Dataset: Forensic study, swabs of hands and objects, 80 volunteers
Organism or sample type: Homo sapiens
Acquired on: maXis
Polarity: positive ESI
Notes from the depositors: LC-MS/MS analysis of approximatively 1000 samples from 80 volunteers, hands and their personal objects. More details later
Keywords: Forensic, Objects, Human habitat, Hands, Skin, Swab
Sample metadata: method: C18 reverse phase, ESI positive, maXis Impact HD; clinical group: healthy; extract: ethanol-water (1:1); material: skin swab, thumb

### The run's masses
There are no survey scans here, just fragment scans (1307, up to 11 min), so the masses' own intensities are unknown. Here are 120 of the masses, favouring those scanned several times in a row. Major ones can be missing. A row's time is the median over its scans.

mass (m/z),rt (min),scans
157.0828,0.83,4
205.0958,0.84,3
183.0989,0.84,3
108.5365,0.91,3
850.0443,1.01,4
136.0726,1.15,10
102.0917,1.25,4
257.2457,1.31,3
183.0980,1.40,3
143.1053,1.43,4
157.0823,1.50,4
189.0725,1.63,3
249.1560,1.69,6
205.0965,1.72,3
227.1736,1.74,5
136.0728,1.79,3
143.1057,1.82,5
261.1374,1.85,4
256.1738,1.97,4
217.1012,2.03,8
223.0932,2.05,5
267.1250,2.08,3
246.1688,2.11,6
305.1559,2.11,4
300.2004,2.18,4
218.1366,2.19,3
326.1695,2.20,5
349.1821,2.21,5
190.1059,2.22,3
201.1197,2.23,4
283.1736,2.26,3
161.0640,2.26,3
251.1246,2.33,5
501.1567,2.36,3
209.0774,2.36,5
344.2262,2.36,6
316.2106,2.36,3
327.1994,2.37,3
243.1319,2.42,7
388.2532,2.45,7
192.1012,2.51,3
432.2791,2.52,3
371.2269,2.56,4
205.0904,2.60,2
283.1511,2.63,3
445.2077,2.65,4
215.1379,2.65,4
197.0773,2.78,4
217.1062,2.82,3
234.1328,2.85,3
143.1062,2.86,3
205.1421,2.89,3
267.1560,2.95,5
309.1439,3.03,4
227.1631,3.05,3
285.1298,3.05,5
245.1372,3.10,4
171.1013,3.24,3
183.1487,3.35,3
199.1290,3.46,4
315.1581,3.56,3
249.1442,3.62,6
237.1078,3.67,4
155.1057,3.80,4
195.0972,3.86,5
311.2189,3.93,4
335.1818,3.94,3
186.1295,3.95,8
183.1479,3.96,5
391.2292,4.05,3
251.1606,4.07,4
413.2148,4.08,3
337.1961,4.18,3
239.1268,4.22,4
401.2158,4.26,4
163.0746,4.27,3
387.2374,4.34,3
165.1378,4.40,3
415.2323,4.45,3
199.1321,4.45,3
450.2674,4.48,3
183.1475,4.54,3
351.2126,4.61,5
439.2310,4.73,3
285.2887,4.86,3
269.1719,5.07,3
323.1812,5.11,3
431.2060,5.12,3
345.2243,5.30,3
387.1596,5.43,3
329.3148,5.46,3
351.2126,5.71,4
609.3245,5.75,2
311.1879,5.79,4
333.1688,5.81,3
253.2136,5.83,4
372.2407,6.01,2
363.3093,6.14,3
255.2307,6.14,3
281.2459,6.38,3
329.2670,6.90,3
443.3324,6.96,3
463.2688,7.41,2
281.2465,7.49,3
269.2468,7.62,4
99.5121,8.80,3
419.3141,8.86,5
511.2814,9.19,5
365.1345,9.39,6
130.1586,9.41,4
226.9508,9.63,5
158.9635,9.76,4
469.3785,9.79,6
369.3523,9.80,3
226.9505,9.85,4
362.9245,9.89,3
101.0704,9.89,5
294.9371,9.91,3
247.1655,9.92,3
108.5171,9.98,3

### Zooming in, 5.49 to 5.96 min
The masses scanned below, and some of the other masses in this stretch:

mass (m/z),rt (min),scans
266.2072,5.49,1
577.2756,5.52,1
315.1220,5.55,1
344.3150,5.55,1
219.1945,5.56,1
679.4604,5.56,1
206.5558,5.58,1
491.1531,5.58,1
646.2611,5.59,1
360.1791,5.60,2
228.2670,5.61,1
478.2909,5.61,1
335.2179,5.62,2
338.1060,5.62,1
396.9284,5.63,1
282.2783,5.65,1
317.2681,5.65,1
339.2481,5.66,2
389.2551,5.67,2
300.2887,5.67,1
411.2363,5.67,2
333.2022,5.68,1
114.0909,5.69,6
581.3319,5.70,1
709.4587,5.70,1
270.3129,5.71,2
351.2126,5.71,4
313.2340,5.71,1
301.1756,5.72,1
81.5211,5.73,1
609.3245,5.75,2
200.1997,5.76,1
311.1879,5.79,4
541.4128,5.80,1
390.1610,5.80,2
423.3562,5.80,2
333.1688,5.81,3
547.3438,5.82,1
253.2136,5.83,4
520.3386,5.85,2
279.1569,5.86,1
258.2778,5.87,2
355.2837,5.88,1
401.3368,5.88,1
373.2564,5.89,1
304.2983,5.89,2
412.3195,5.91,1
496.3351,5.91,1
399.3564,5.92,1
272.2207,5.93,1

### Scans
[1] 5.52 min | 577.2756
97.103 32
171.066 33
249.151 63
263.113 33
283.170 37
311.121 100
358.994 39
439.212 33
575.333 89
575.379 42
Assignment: No annotation.

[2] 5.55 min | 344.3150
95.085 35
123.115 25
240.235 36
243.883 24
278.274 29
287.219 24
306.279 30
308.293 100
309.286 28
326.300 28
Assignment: Ion formula C20H42NO3+; adduct and structure open. Much of the strong signal is not assigned to this ion.

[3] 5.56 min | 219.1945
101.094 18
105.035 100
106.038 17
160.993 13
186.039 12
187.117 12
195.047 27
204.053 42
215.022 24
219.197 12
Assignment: Tentative composition C12H27O3+. A better scan would help confirm this. Much of the strong signal is not assigned to this ion.

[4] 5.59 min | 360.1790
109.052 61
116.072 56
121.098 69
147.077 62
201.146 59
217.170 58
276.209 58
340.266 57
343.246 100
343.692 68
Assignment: Tentative composition C20H26NO5+. Much of the strong signal is not assigned to this ion.

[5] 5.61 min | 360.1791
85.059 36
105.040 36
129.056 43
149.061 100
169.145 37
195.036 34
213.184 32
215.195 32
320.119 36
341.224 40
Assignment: Likely formula C20H25NO5 ([M+H]+, ion C20H26NO5+). Much of the strong signal is not assigned to this ion.

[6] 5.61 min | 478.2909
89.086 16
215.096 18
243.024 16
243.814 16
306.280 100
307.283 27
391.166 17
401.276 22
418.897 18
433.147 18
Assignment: Tentative composition C23H45NO7P+.

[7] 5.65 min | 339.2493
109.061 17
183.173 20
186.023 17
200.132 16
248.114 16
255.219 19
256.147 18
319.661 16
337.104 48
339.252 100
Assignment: Tentative composition C18H36NaO4+. Another ion of the same compound would help confirm this. Much of the strong signal is not assigned to this ion.

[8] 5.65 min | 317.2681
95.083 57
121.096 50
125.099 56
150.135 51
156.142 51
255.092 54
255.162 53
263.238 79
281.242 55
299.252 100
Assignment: Tentative composition C18H37O4+. Much of the strong signal is not assigned to this ion.

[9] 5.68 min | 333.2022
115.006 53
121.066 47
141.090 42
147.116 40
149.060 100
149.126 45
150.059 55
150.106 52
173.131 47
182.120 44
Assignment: Low-mass fragments fit 147.116 C11H15+.

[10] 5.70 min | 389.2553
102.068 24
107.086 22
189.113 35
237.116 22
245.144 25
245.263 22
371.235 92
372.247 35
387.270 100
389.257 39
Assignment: Low-mass fragments fit 107.086 C8H11+.

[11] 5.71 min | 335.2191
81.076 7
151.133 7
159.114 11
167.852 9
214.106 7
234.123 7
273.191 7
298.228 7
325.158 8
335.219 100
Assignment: Tentative composition C18H32NaO4+. Another ion of the same compound would help confirm this.

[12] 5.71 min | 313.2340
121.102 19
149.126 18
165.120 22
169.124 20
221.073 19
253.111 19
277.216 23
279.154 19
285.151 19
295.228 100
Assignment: Tentative composition C18H33O4+. A better scan would help confirm this. Much of the strong signal is not assigned to this ion.

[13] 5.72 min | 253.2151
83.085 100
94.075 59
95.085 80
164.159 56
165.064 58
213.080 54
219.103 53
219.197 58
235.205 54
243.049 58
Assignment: Ion formula C16H29O2+; adduct and structure open. Much of the strong signal is not assigned to this ion.

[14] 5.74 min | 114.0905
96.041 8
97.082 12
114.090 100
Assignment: Ion formula C6H12NO+; adduct and structure open. A better scan would help confirm this.

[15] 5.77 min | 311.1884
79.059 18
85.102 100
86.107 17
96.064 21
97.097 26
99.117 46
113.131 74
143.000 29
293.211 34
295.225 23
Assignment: Low-mass fragments fit 99.117 C7H15+, 85.102 C6H13+.

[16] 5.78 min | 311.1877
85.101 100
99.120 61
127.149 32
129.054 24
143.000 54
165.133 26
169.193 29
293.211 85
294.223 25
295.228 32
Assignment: Low-mass fragments fit 169.193 C12H25+, 85.101 C6H13+.

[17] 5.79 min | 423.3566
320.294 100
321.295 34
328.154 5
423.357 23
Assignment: Tentative composition C25H47N2O3+. A better scan would help confirm this. Confidence 0.72.
Peak assignments: 320.294 C21H38NO+; 423.357 C25H47N2O3+ precursor
Chance of each structure for C25H46N2O3 [M+H]+: CCCCCC=CCC=CCCCCCCCC(=O)NCCC[N+](C)(C)CC(=O)[O-], p=28%; not listed, p=72%

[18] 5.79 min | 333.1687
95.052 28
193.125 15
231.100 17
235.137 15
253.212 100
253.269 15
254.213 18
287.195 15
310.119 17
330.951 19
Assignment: Precursor loses SO3 to 253.212.

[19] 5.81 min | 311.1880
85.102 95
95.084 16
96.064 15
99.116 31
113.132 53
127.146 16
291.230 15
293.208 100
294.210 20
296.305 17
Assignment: Low-mass fragments fit 113.132 C8H17+, 99.116 C7H15+, 85.102 C6H13+.

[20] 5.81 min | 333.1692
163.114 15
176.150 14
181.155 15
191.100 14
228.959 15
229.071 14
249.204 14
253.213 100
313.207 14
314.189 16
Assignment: Precursor loses SO3 to 253.213.

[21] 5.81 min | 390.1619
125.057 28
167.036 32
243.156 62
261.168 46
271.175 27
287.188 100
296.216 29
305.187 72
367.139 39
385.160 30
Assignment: Not annotated.

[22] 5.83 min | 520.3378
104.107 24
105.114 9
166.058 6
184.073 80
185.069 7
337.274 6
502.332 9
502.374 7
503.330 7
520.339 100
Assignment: Lipid: LPC 18:2 (C26H50NO7P, [M+H]+).
Peak assignments: 104.107 C5H14NO+; 184.073 C5H15NO4P+; 337.274 C21H37O3+; 520.339 C26H51NO7P+ precursor

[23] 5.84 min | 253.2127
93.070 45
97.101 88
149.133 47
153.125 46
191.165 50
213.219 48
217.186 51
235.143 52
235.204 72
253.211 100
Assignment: No confident match or formula.

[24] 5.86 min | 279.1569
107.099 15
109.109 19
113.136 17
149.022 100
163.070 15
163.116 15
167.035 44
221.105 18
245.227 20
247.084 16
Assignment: Tentative composition C16H23O4+.

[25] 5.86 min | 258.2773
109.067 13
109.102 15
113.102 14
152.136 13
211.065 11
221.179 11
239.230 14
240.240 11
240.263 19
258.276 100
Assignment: Tentative composition C16H36NO+. A better scan would help confirm this.

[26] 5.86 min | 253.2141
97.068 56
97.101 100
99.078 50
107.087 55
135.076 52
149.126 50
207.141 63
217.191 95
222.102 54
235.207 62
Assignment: Low-mass fragments fit 97.101 C7H13+.

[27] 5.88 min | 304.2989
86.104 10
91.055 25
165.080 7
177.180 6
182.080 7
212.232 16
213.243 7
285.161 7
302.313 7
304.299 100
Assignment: Tentatively Benzododecinium, CCCCCCCCCCCC[N+](C)(C)Cc1ccccc1 or a related isomer (C21H38N, [M]+).

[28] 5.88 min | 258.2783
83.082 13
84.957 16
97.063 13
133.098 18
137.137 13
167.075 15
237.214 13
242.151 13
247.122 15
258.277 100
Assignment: Tentative composition C16H36NO+. A better scan would help confirm this. Much of the strong signal is not assigned to this ion.

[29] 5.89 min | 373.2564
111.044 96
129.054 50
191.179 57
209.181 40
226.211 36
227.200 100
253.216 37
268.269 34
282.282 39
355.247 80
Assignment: Tentative composition C20H37O6+. Much of the strong signal is not assigned to this ion.

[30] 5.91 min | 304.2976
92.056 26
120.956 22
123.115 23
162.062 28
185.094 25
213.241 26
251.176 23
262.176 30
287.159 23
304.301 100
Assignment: Ion formula C21H38N+; adduct and structure open. A better scan would help confirm this. Much of the strong signal is not assigned to this ion.

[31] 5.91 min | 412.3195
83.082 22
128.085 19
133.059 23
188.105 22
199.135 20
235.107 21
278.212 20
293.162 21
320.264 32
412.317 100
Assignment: Tentative composition C27H42NO2+. Much of the strong signal is not assigned to this ion.

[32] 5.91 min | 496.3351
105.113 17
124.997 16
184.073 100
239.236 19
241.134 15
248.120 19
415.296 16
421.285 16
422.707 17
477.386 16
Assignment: Tentative composition C24H51NO7P+. A better scan would help confirm this.

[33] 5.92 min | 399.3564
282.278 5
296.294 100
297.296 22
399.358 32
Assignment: Likely formula C23H46N2O3 ([M+H]+, ion C23H47N2O3+). A better scan would help confirm this. Confidence 0.78.
Peak assignments: 282.278 C18H36NO+; 296.294 C19H38NO+; 399.358 C23H47N2O3+ precursor
Chance of each structure for C23H46N2O3 [M+H]+: pendecamaine, CCCCCCCCCCCCCCCC(=O)NCCC[N+](C)(C)CC(=O)[O-], p=27%; not listed, p=73%

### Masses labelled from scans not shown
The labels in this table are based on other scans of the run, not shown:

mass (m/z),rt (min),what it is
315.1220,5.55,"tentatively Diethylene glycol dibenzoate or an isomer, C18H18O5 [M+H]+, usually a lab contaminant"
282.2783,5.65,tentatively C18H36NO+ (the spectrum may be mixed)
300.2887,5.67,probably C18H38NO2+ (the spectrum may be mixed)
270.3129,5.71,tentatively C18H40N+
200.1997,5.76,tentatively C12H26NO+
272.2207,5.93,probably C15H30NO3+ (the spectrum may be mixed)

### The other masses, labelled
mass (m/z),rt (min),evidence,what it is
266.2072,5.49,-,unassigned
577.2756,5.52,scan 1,unassigned
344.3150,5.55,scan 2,probably C20H42NO3+ (the spectrum may be mixed)
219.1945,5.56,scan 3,tentatively C12H27O3+ (the spectrum may be mixed)
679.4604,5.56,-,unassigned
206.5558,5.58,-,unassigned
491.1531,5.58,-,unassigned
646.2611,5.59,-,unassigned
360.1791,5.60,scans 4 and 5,probably C20H25NO5 [M+H]+ (the spectrum may be mixed)
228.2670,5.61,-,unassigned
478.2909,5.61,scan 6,tentatively C23H45NO7P+
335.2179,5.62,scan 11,tentatively C18H32NaO4+
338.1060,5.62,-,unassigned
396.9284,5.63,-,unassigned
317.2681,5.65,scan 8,tentatively C18H37O4+ (the spectrum may be mixed)
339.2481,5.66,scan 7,tentatively C18H36NaO4+ (the spectrum may be mixed)
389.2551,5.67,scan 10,unassigned
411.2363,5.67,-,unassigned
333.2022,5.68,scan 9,unassigned
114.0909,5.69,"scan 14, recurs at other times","probably C6H12NO+ (perhaps background, or a peak's tail)"
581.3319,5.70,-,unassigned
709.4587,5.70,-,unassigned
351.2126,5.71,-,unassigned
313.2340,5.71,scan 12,tentatively C18H33O4+ (the spectrum may be mixed)
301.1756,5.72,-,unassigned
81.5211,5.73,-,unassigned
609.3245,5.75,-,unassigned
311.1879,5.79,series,"likely a PEG-type polymer or detergent, in a series with steps of C2H4O"
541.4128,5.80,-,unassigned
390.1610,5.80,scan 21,unassigned
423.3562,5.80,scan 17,tentatively C25H47N2O3+
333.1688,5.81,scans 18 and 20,unassigned
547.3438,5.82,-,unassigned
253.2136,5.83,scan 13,probably C16H29O2+ (the spectrum may be mixed)
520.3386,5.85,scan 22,"LPC 18:2, C26H50NO7P [M+H]+"
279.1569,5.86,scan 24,tentatively C16H23O4+
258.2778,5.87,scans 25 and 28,tentatively C16H36NO+
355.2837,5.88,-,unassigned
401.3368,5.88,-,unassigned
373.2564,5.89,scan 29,tentatively C20H37O6+ (the spectrum may be mixed)
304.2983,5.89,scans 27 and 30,"tentatively Benzododecinium or an isomer, C21H38N [M]+, usually a lab contaminant"
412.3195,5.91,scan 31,tentatively C27H42NO2+ (the spectrum may be mixed)
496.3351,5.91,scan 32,tentatively C24H51NO7P+
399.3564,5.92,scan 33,probably C23H46N2O3 [M+H]+